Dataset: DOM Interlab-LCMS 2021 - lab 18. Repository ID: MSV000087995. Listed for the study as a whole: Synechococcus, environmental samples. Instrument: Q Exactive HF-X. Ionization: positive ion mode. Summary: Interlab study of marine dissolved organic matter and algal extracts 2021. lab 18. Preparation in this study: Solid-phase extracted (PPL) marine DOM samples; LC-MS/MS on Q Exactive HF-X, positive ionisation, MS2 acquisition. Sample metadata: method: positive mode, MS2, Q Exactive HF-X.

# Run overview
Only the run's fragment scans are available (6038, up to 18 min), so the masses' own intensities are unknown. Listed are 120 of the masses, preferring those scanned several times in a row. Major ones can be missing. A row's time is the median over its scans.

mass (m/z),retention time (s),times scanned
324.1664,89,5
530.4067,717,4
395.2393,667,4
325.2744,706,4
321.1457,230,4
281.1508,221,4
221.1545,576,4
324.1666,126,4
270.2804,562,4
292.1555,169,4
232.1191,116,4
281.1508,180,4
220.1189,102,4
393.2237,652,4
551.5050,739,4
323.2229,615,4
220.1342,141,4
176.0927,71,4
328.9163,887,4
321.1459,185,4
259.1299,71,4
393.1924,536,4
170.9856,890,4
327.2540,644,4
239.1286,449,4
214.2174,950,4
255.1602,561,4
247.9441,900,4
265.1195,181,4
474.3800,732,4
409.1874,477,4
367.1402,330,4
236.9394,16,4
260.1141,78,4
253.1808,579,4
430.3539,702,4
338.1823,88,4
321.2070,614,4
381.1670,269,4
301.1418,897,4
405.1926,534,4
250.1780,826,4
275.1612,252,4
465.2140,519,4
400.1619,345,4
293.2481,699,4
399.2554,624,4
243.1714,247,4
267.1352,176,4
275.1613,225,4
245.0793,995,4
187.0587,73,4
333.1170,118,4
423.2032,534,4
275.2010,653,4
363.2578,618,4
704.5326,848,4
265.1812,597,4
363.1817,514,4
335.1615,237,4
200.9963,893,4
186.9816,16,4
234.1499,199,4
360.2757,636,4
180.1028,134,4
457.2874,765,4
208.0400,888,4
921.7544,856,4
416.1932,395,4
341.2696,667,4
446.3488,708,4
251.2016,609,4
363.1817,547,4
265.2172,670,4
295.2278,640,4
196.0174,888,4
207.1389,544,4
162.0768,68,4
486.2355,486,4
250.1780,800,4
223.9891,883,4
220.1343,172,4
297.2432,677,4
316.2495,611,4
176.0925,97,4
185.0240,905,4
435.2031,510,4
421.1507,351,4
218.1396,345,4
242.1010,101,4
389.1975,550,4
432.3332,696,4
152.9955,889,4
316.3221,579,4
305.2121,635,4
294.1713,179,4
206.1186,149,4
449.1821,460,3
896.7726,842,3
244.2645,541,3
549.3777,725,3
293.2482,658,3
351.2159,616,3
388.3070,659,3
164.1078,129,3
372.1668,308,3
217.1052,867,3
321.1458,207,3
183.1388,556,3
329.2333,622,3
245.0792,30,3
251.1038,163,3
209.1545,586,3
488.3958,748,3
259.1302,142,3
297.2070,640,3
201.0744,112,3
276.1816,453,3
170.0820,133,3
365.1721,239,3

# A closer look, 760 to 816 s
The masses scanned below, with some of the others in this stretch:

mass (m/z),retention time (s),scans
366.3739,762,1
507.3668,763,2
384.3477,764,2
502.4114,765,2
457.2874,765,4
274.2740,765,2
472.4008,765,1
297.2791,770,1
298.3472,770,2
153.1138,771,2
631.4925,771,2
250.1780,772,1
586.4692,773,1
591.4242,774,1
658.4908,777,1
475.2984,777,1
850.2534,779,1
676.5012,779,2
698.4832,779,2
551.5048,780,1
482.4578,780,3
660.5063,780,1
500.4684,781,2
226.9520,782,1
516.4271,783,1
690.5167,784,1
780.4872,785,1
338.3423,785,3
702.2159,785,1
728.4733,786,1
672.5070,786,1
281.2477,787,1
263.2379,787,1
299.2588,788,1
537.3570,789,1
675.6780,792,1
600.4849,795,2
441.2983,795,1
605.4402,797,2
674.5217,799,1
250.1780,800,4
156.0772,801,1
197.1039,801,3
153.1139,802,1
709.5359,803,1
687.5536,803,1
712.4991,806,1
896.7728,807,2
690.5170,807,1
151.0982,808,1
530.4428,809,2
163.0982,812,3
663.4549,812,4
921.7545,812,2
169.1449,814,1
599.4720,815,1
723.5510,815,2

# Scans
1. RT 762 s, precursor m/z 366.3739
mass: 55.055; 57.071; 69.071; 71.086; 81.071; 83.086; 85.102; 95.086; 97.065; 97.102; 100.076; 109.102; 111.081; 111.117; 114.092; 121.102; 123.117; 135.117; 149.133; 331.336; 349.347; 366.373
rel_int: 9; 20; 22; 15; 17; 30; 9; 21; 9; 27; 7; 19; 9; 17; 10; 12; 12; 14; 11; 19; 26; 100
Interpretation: The ion is C24H48NO+. Class: Fatty Acyls.
Assigned peaks: 366.373 C24H48NO+ (precursor); 349.347 C24H45O+ (NH3 lost); 331.336 C24H43+ (H2O + NH3 lost); 149.133 C11H17+; 135.117 C10H15+; 123.117 C9H15+; 121.102 C9H13+; 114.092 C6H12NO+; 111.117 C8H15+; 111.081 C7H11O+; 109.102 C8H13+; 100.076 C5H10NO+; 97.102 C7H13+; 97.065 C6H9O+; 95.086 C7H11+; 85.102 C6H13+; 83.086 C6H11+; 81.071 C6H9+; 71.086 C5H11+; 69.071 C5H9+; 57.071 C4H9+; 55.055 C4H7+

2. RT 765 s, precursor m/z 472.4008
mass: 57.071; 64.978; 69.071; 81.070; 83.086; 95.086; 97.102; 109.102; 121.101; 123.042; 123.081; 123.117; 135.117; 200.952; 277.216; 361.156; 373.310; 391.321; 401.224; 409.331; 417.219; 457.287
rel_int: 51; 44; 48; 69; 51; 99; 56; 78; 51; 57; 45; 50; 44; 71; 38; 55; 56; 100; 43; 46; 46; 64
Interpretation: Ion C27H54NO5+, likely [M+NH4]+ of C27H50O5; structure open.
Assigned peaks: 409.331 C25H45O4+; 391.321 C25H43O3+; 373.310 C25H41O2+; 135.117 C10H15+; 123.117 C9H15+; 123.081 C8H11O+; 121.101 C9H13+; 109.102 C8H13+; 97.102 C7H13+; 95.086 C7H11+; 83.086 C6H11+; 81.070 C6H9+; 69.071 C5H9+; 57.071 C4H9+

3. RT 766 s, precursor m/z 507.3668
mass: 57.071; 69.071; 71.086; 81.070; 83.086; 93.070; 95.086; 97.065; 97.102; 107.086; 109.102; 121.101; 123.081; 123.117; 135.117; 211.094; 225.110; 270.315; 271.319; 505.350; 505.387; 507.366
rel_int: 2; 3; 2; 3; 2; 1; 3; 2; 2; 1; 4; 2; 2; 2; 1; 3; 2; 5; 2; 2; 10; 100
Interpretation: Ion C28H52NaO6+, likely [M+Na]+ of C28H52O6; structure open. Another ion of the same compound would help confirm this.
Assigned peaks: 507.366 C28H52NaO6+ (precursor); 225.110 C10H18NaO4+; 211.094 C9H16NaO4+; 135.117 C10H15+; 123.117 C9H15+; 123.081 C8H11O+; 121.101 C9H13+; 109.102 C8H13+; 107.086 C8H11+; 97.102 C7H13+; 97.065 C6H9O+; 95.086 C7H11+; 93.070 C7H9+; 83.086 C6H11+; 81.070 C6H9+; 71.086 C5H11+; 69.071 C5H9+; 57.071 C4H9+

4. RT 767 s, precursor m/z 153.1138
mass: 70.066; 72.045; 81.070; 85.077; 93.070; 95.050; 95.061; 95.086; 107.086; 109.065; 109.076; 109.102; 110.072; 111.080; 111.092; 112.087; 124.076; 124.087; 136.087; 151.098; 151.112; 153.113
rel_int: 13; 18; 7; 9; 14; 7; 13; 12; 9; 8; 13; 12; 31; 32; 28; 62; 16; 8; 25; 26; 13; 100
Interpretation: The ion is C7H13N4+.
Assigned peaks: 153.113 C7H13N4+ (precursor); 136.087 C7H10N3+ (NH3 lost); 124.087 C6H10N3+ (CH3N lost); 112.087 C5H10N3+ (C2H3N lost); 111.092 C6H11N2+ (CH2N2 lost); 110.072 C5H8N3+ (C2H5N lost); 109.076 C6H9N2+ (CH4N2 lost); 95.061 C5H7N2+ (C2H6N2 lost); 85.077 C4H9N2+ (C3H4N2 lost); 70.066 C4H8N+ (C3H5N3 lost)

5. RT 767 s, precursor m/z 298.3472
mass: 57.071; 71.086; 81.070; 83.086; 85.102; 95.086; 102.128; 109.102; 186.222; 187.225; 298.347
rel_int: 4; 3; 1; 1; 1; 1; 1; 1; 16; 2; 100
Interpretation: The ion is C20H44N+. Class: Organonitrogen compounds.
Assigned peaks: 298.347 C20H44N+ (precursor); 186.222 C12H28N+ (C8H16 lost); 102.128 C6H16N+ (C14H28 lost); 85.102 C6H13+; 83.086 C6H11+; 71.086 C5H11+; 57.071 C4H9+

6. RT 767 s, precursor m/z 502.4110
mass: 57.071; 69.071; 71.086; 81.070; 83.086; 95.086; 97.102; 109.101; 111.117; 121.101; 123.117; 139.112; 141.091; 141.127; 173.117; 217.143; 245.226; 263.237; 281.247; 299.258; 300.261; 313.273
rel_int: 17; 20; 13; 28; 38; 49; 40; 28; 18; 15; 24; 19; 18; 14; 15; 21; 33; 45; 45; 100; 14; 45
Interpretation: Elutes with scan 3, and together they fit one molecule, C28H52O6, as [M+Na]+ there and [M+NH4]+ here. So this ion is probably C28H56NO6+.
Assigned peaks: 313.273 C19H37O3+ (C9H19NO3 lost); 299.258 C18H35O3+; 281.247 C18H33O2+; 263.237 C18H31O+; 245.226 C18H29+; 217.143 C11H21O4+; 173.117 C9H17O3+; 141.127 C9H17O+; 141.091 C8H13O2+; 139.112 C9H15O+; 123.117 C9H15+; 121.101 C9H13+; 111.117 C8H15+; 109.101 C8H13+; 97.102 C7H13+; 95.086 C7H11+; 83.086 C6H11+; 81.070 C6H9+; 71.086 C5H11+; 69.071 C5H9+; 57.071 C4H9+

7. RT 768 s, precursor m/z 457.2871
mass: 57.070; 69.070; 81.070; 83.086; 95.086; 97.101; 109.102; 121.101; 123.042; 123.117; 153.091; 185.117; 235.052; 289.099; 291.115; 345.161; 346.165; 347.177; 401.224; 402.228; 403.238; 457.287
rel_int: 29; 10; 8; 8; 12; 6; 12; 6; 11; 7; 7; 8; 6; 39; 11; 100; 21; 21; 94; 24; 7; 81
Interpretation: Candidate ion formulas, none certain: C30H37N2O2+, score 0.09. Precursor loses C4H8 to 401.224. Low-mass fragments fit 123.117 C9H15+, 121.101 C9H13+, 109.102 C8H13+, 97.101 C7H13+, 95.086 C7H11+, 83.086 C6H11+, 81.070 C6H9+, 69.070 C5H9+, 57.070 C4H9+.

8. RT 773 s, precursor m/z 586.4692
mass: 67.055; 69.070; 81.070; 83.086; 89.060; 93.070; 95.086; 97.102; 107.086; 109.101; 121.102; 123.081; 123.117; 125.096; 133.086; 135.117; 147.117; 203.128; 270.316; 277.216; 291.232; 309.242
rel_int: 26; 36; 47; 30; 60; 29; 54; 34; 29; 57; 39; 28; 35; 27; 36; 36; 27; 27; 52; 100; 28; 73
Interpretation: The ion is C33H64NO7+.
Assigned peaks: 309.242 C19H33O3+; 291.232 C19H31O2+; 277.216 C18H29O2+; 270.316 C18H40N+; 203.128 C10H19O4+; 147.117 C11H15+; 135.117 C10H15+; 125.096 C8H13O+; 123.117 C9H15+; 123.081 C8H11O+; 121.102 C9H13+; 109.101 C8H13+; 107.086 C8H11+; 97.102 C7H13+; 95.086 C7H11+; 93.070 C7H9+; 83.086 C6H11+; 81.070 C6H9+; 69.070 C5H9+; 67.055 C5H7+

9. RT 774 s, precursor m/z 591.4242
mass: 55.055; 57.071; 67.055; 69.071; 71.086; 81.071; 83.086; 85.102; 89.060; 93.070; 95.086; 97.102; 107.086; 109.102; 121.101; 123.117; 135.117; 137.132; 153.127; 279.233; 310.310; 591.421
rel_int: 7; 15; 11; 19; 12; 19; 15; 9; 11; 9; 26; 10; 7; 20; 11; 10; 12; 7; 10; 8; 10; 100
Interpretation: Ion C33H60NaO7+, likely [M+Na]+ of C33H60O7; structure open. Another ion of the same compound would help confirm this.
Assigned peaks: 591.421 C33H60NaO7+ (precursor); 279.233 C18H31O2+; 153.127 C10H17O+; 137.132 C10H17+; 135.117 C10H15+; 123.117 C9H15+; 121.101 C9H13+; 109.102 C8H13+; 107.086 C8H11+; 97.102 C7H13+; 95.086 C7H11+; 93.070 C7H9+; 85.102 C6H13+; 83.086 C6H11+; 81.071 C6H9+; 71.086 C5H11+; 69.071 C5H9+; 67.055 C5H7+; 57.071 C4H9+; 55.055 C4H7+

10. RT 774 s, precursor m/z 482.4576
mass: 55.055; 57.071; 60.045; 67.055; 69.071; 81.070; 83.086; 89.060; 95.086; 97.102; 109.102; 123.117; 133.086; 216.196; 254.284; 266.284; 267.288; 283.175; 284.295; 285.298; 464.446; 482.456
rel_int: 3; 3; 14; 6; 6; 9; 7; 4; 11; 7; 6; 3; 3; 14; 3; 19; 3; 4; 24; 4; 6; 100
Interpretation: The ion is C30H60NO3+. Class: Sphingolipids.
Assigned peaks: 482.456 C30H60NO3+ (precursor); 464.446 C30H58NO2+ (H2O lost); 284.295 C18H38NO+ (C12H22O2 lost); 266.284 C18H36N+; 254.284 C17H36N+; 216.196 C12H26NO2+; 123.117 C9H15+; 109.102 C8H13+; 97.102 C7H13+; 95.086 C7H11+; 83.086 C6H11+; 81.070 C6H9+; 69.071 C5H9+; 67.055 C5H7+; 60.045 C2H6NO+; 57.071 C4H9+; 55.055 C4H7+

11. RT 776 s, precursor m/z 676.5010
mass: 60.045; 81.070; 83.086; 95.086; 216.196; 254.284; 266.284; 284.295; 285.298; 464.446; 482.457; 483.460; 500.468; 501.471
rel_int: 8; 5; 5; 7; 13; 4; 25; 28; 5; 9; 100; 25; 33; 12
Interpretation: Ion C36H70NO10+, likely [M+H]+ of C36H69NO10; structure open.
Assigned peaks: 500.468 C30H62NO4+ (C6H8O6 lost); 482.457 C30H60NO3+ (C6H10O7 lost); 464.446 C30H58NO2+; 284.295 C18H38NO+; 266.284 C18H36N+; 254.284 C17H36N+; 216.196 C12H26NO2+; 95.086 C7H11+; 83.086 C6H11+; 81.070 C6H9+; 60.045 C2H6NO+
Candidates for C36H69NO10 [M+H]+, with the chance of each: CCCCCCCCCCCCCCCC(O)C(COC1OC(C(=O)O)C(O)C(O)C1O)NC(=O)C(O)CCCCCCCCCC (in silico), p=0.19; not listed, p=0.81

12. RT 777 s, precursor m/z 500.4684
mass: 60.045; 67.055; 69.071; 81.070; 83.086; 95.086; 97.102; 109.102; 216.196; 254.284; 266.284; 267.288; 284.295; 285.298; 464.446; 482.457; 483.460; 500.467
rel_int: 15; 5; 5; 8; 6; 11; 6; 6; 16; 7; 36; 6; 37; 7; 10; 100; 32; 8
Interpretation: The ion is C30H62NO4+.
Assigned peaks: 500.467 C30H62NO4+ (precursor); 482.457 C30H60NO3+ (H2O lost); 464.446 C30H58NO2+ (2 H2O lost); 284.295 C18H38NO+; 266.284 C18H36N+; 254.284 C17H36N+; 216.196 C12H26NO2+; 109.102 C8H13+; 97.102 C7H13+; 95.086 C7H11+; 83.086 C6H11+; 81.070 C6H9+; 69.071 C5H9+; 67.055 C5H7+; 60.045 C2H6NO+

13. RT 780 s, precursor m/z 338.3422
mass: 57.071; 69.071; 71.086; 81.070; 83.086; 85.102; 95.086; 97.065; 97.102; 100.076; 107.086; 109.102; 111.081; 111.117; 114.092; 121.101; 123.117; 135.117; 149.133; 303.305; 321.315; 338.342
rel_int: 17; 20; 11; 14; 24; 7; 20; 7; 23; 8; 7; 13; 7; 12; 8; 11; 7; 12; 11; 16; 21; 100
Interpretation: FA 22:1 amide, C22H43NO, [M+H]+ (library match).
Assigned peaks: 338.342 C22H44NO+ (precursor); 321.315 C22H41O+ (NH3 lost); 303.305 C22H39+ (H2O + NH3 lost); 149.133 C11H17+; 135.117 C10H15+; 123.117 C9H15+; 121.101 C9H13+; 114.092 C6H12NO+; 111.117 C8H15+; 111.081 C7H11O+; 109.102 C8H13+; 107.086 C8H11+; 100.076 C5H10NO+; 97.102 C7H13+; 97.065 C6H9O+; 95.086 C7H11+; 85.102 C6H13+; 83.086 C6H11+; 81.070 C6H9+; 71.086 C5H11+; 69.071 C5H9+; 57.071 C4H9+

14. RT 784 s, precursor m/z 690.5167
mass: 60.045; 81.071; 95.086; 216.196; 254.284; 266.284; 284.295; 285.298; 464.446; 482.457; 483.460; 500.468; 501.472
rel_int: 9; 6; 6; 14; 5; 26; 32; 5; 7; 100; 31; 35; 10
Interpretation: Probably HexCer 31:1;O4, C37H71NO10, as [M+H]+.
Assigned peaks: 500.468 C30H62NO4+ (C7H10O6 lost); 482.457 C30H60NO3+; 464.446 C30H58NO2+; 284.295 C18H38NO+; 266.284 C18H36N+; 254.284 C17H36N+; 216.196 C12H26NO2+; 95.086 C7H11+; 81.071 C6H9+; 60.045 C2H6NO+

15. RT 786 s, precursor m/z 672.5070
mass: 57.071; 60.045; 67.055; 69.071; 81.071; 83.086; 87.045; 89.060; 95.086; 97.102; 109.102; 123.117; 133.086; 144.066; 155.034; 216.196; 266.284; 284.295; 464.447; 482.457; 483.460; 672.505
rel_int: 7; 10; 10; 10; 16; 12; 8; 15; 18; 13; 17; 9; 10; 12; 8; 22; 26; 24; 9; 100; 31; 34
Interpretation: Appears at about the same time as scan 14, and together they fit one molecule, C37H71NO10, as [M+H]+ there and [M+H-H2O]+ here. The ion is then C37H70NO9+.
Assigned peaks: 672.505 C37H70NO9+ (precursor); 482.457 C30H60NO3+ (C7H10O6 lost); 464.447 C30H58NO2+; 284.295 C18H38NO+; 266.284 C18H36N+; 216.196 C12H26NO2+; 155.034 C7H7O4+; 144.066 C6H10NO3+; 123.117 C9H15+; 109.102 C8H13+; 97.102 C7H13+; 95.086 C7H11+; 87.045 C4H7O2+; 83.086 C6H11+; 81.071 C6H9+; 69.071 C5H9+; 67.055 C5H7+; 60.045 C2H6NO+; 57.071 C4H9+

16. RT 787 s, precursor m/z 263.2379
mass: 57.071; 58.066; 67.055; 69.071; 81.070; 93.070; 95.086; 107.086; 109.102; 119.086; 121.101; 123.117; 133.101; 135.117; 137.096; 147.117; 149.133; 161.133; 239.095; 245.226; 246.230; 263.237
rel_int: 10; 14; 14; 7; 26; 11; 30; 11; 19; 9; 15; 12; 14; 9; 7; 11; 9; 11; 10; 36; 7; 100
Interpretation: The ion is C18H31O+. Class: Fatty Acyls.
Assigned peaks: 263.237 C18H31O+ (precursor); 245.226 C18H29+ (H2O lost); 161.133 C12H17+ (C6H14O lost); 149.133 C11H17+ (C7H14O lost); 147.117 C11H15+ (C7H16O lost); 137.096 C9H13O+ (C9H18 lost); 135.117 C10H15+ (C8H16O lost); 133.101 C10H13+ (C8H18O lost); 123.117 C9H15+ (C9H16O lost); 121.101 C9H13+ (C9H18O lost); 119.086 C9H11+ (C9H20O lost); 109.102 C8H13+ (C10H18O lost); 107.086 C8H11+ (C10H20O lost); 95.086 C7H11+ (C11H20O lost); 93.070 C7H9+ (C11H22O lost); 81.070 C6H9+ (C12H22O lost); 69.071 C5H9+ (C13H22O lost); 67.055 C5H7+ (C13H24O lost); 57.071 C4H9+

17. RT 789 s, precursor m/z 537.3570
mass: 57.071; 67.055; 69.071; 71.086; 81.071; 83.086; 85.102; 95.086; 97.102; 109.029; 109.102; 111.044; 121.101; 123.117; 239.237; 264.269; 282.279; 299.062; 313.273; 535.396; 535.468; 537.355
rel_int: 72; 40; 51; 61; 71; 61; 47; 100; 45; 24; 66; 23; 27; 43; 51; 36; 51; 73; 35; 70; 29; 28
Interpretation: Low-mass fragments fit 123.117 C9H15+, 121.101 C9H13+, 109.102 C8H13+, 109.029 C6H5O2+, 97.102 C7H13+, 95.086 C7H11+, 85.102 C6H13+, 83.086 C6H11+, 81.071 C6H9+, 71.086 C5H11+, 69.071 C5H9+, 67.055 C5H7+, 57.071 C4H9+.

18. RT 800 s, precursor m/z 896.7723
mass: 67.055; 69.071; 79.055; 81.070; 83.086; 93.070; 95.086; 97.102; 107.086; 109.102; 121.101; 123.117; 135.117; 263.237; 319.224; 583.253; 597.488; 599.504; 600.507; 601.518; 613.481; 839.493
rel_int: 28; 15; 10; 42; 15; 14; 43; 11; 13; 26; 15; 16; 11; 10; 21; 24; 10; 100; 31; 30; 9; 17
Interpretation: Lipid: TG 54:6 (C57H98O6, [M+NH4]+).
Assigned peaks: 613.481 C39H65O5+; 601.518 C39H69O4+; 599.504 C39H67O4+; 597.488 C39H65O4+; 263.237 C18H31O+; 135.117 C10H15+; 123.117 C9H15+; 121.101 C9H13+; 109.102 C8H13+; 107.086 C8H11+; 97.102 C7H13+; 95.086 C7H11+; 93.070 C7H9+; 83.086 C6H11+; 81.070 C6H9+; 79.055 C6H7+; 69.071 C5H9+; 67.055 C5H7+

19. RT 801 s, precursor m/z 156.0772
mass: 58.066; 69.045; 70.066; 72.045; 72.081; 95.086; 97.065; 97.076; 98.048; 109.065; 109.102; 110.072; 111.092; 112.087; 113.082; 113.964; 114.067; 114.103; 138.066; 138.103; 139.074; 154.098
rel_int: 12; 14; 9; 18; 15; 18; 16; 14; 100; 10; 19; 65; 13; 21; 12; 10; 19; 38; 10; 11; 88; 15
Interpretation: Ion C6H10N3O2+, likely [M+H]+ of C6H9N3O2; structure open.
Assigned peaks: 139.074 C6H9N3O+•; 138.066 C6H8N3O+ (H2O lost); 114.067 C4H8N3O+ (C2H2O lost); 112.087 C5H10N3+ (CO2 lost); 110.072 C5H8N3+ (CH2O2 lost); 97.076 C5H9N2+ (CHNO2 lost); 72.081 C4H10N+ (C2N2O2 lost); 72.045 C3H6NO+ (C3H4N2O lost); 70.066 C4H8N+ (C2H2N2O2 lost); 69.045 C3H5N2+ (C3H5NO2 lost); 58.066 C3H8N+ (C3H2N2O2 lost)

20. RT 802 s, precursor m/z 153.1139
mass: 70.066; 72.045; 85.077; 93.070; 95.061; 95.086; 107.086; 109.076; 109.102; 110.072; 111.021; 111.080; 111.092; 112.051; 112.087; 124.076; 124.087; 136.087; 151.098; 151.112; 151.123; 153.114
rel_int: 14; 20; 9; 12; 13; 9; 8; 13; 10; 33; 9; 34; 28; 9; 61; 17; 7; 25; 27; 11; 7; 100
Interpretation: The ion is C7H13N4+.
Assigned peaks: 153.114 C7H13N4+ (precursor); 136.087 C7H10N3+ (NH3 lost); 124.087 C6H10N3+ (CH3N lost); 112.087 C5H10N3+ (C2H3N lost); 111.092 C6H11N2+ (CH2N2 lost); 110.072 C5H8N3+ (C2H5N lost); 109.076 C6H9N2+ (CH4N2 lost); 95.061 C5H7N2+ (C2H6N2 lost); 85.077 C4H9N2+ (C3H4N2 lost); 70.066 C4H8N+ (C3H5N3 lost)

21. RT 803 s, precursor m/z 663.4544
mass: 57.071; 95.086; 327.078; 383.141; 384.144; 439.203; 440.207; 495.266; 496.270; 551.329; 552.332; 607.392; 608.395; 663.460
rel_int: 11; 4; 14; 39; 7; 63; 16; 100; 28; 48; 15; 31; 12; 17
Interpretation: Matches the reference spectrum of Tris(2,4-di-tert-butylphenyl)phosphate. Formula C42H63O4P, ion [M+H]+, structure CC(C)(C)c1ccc(OP(=O)(Oc2ccc(C(C)(C)C)cc2C(C)(C)C)Oc2ccc(C(C)(C)C)cc2C(C)(C)C)c(C(C)(C)C)c1.
Assigned peaks: 663.460 C42H64O4P+ (precursor); 607.392 C38H56O4P+ (C4H8 lost); 551.329 C34H48O4P+ (C8H16 lost); 495.266 C30H40O4P+ (C12H24 lost); 439.203 C26H32O4P+; 383.141 C22H24O4P+; 327.078 C18H16O4P+

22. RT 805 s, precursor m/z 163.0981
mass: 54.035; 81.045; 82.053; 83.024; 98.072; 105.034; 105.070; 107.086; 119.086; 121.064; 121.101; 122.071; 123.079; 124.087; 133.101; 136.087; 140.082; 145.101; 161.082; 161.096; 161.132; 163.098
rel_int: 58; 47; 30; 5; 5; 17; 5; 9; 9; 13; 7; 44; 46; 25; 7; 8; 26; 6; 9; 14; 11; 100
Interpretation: The ion is C8H11N4+.
Assigned peaks: 163.098 C8H11N4+ (precursor); 136.087 C7H10N3+ (HCN lost); 124.087 C6H10N3+ (C2HN lost); 123.079 C6H9N3+•; 122.071 C6H8N3+ (C2H3N lost); 121.064 C6H7N3+•; 98.072 C4H8N3+ (C4H3N lost); 81.045 C4H5N2+ (C4H6N2 lost); 54.035 C3H4N+ (C5H7N3 lost)

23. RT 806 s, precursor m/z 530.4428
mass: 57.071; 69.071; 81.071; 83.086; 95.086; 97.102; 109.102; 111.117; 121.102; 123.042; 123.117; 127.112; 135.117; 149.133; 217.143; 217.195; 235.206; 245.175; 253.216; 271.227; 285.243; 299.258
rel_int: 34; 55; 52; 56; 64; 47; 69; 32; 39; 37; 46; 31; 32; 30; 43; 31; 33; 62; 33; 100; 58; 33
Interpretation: Ion C30H60NO6+, likely [M+NH4]+ of C30H56O6; structure open.
Assigned peaks: 299.258 C18H35O3+; 285.243 C17H33O3+; 271.227 C16H31O3+; 253.216 C16H29O2+; 245.175 C13H25O4+; 235.206 C16H27O+; 217.195 C16H25+; 217.143 C11H21O4+; 149.133 C11H17+; 135.117 C10H15+; 127.112 C8H15O+; 123.117 C9H15+; 121.102 C9H13+; 111.117 C8H15+; 109.102 C8H13+; 97.102 C7H13+; 95.086 C7H11+; 83.086 C6H11+; 81.071 C6H9+; 69.071 C5H9+; 57.071 C4H9+

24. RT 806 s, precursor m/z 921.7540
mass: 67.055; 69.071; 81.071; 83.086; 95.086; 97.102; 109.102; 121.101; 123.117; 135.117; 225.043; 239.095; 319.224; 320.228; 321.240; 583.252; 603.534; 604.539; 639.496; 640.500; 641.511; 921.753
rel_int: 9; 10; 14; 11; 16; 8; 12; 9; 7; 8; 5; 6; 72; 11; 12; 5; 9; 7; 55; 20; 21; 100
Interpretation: Ion C57H102NaO7+, likely [M+Na]+ of C57H102O7; structure open.
Assigned peaks: 921.753 C57H102NaO7+ (precursor); 641.511 C39H70NaO5+; 321.240 C18H34NaO3+; 319.224 C18H32NaO3+; 135.117 C10H15+; 123.117 C9H15+; 121.101 C9H13+; 109.102 C8H13+; 97.102 C7H13+; 95.086 C7H11+; 83.086 C6H11+; 81.071 C6H9+; 69.071 C5H9+; 67.055 C5H7+

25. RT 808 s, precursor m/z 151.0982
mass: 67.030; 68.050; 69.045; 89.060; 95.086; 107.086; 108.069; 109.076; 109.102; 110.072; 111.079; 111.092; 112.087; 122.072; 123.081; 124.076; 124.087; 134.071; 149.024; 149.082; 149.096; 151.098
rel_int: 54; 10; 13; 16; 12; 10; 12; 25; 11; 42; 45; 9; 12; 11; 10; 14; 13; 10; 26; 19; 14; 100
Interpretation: The ion is C7H11N4+.
Assigned peaks: 151.098 C7H11N4+ (precursor); 134.071 C7H8N3+ (NH3 lost); 124.087 C6H10N3+ (HCN lost); 122.072 C6H8N3+ (CH3N lost); 112.087 C5H10N3+ (C2HN lost); 111.092 C6H11N2+ (CN2 lost); 110.072 C5H8N3+ (C2H3N lost); 109.076 C6H9N2+ (CH2N2 lost); 108.069 C6H8N2+•; 69.045 C3H5N2+ (C4H6N2 lost); 68.050 C4H6N+ (C3H5N3 lost); 67.030 C3H3N2+ (C4H8N2 lost)

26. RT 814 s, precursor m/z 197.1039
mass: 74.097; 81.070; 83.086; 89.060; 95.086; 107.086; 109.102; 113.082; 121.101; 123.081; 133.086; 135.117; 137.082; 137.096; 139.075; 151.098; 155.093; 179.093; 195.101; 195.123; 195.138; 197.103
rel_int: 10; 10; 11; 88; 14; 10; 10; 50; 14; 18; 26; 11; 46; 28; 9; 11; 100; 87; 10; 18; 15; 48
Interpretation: Ion C8H13N4O2+, likely [M+H]+ of C8H12N4O2; structure open.
Assigned peaks: 197.103 C8H13N4O2+ (precursor); 179.093 C8H11N4O+ (H2O lost); 155.093 C6H11N4O+ (C2H2O lost); 151.098 C7H11N4+ (CH2O2 lost); 137.096 C7H11N3+•; 137.082 C6H9N4+ (C2H4O2 lost); 113.082 C4H9N4+ (C4H4O2 lost); 83.086 C6H11+ (C2H2N4O2 lost); 81.070 C6H9+ (C2H4N4O2 lost)

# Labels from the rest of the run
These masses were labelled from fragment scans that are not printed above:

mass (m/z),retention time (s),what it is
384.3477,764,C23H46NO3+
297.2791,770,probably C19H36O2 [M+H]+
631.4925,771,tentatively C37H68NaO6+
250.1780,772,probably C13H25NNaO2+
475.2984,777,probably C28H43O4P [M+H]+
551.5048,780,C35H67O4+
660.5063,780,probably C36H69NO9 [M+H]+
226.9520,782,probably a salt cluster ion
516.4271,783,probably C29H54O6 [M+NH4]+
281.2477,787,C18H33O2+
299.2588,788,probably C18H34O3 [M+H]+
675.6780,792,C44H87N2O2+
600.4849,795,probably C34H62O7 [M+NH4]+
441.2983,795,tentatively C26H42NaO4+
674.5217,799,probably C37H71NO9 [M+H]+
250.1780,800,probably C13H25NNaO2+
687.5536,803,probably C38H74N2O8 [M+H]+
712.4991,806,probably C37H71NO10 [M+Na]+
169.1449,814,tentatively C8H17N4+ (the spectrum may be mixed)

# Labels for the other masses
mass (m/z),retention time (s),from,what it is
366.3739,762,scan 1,C24H48NO+
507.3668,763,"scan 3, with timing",probably [M+Na]+ of the molecule that gives 502.4114 (C28H52O6)
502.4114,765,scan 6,probably C28H52O6 [M+NH4]+
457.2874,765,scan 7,unknown
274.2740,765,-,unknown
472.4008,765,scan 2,probably C27H50O5 [M+NH4]+
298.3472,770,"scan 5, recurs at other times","C20H44N+ (perhaps background, or a peak's tail)"
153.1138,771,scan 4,C7H13N4+
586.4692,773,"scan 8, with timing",probably [M+NH4]+ of the molecule that gives 591.4242 (C33H60O7)
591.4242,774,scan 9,probably C33H60O7 [M+Na]+
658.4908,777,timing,probably [M+H-H2O]+ of the molecule that gives 676.5012 (C36H69NO10)
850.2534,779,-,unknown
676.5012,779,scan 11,probably C36H69NO10 [M+H]+
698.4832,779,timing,probably [M+Na]+ of the molecule that gives 676.5012 (C36H69NO10)
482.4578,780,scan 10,C30H60NO3+
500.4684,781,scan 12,C30H62NO4+
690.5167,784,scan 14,"likely HexCer 31:1;O4, C37H71NO10 [M+H]+"
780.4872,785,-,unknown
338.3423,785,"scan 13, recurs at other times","putatively FA 22:1 amide, C22H43NO [M+H]+, usually a lab contaminant (perhaps background, or a peak's tail)"
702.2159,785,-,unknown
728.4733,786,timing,probably [M+K]+ of the molecule that gives 690.5167 (likely HexCer 31:1;O4)
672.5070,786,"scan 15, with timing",probably [M+H-H2O]+ of the molecule that gives 690.5167 (likely HexCer 31:1;O4)
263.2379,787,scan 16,C18H31O+
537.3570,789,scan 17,unknown
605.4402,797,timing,probably [M+Na]+ of the molecule that gives 600.4849 (C34H62O7)
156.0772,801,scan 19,probably C6H9N3O2 [M+H]+
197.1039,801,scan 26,probably C8H12N4O2 [M+H]+
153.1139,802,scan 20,C7H13N4+
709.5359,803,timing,probably [M+Na]+ of the molecule that gives 687.5536 (C38H74N2O8)
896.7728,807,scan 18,"TG 54:6, C57H98O6 [M+NH4]+"
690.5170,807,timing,probably [M+H]+ of the molecule that gives 712.4991 (C37H71NO10)
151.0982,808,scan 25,C7H11N4+
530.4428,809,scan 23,probably C30H56O6 [M+NH4]+
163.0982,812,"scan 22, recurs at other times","C8H11N4+ (perhaps background, or a peak's tail)"
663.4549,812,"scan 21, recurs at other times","putatively Tris(2,4-di-tert-butylphenyl)phosphate, C42H63O4P [M+H]+, usually a lab contaminant (perhaps background, or a peak's tail)"
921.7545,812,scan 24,probably C57H102O7 [M+Na]+
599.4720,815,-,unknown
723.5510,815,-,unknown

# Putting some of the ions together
- At 765 s, 2 masses probably come from one molecule, C28H52O6: 502.4114 [M+NH4]+ and 507.3668 [M+Na]+.
- At 774 s, 2 masses probably come from one molecule, C33H60O7: 591.4242 [M+Na]+ and 586.4692 [M+NH4]+.
- At 779 s, 3 masses probably come from one molecule, C36H69NO10: 676.5012 [M+H]+, 698.4832 [M+Na]+ and 658.4908 [M+H-H2O]+.
- At 784 s, 3 masses probably come from one molecule, likely HexCer 31:1;O4 (C37H71NO10): 690.5167 [M+H]+, 728.4733 [M+K]+ and 672.5070 [M+H-H2O]+.
- At 795 s, 2 masses probably come from one molecule, C34H62O7: 600.4849 [M+NH4]+ and 605.4402 [M+Na]+.
- At 803 s, 2 masses probably come from one molecule, C38H74N2O8: 687.5536 [M+H]+ and 709.5359 [M+Na]+.
- At 806 s, 2 masses probably come from one molecule, C37H71NO10: 712.4991 [M+Na]+ and 690.5170 [M+H]+.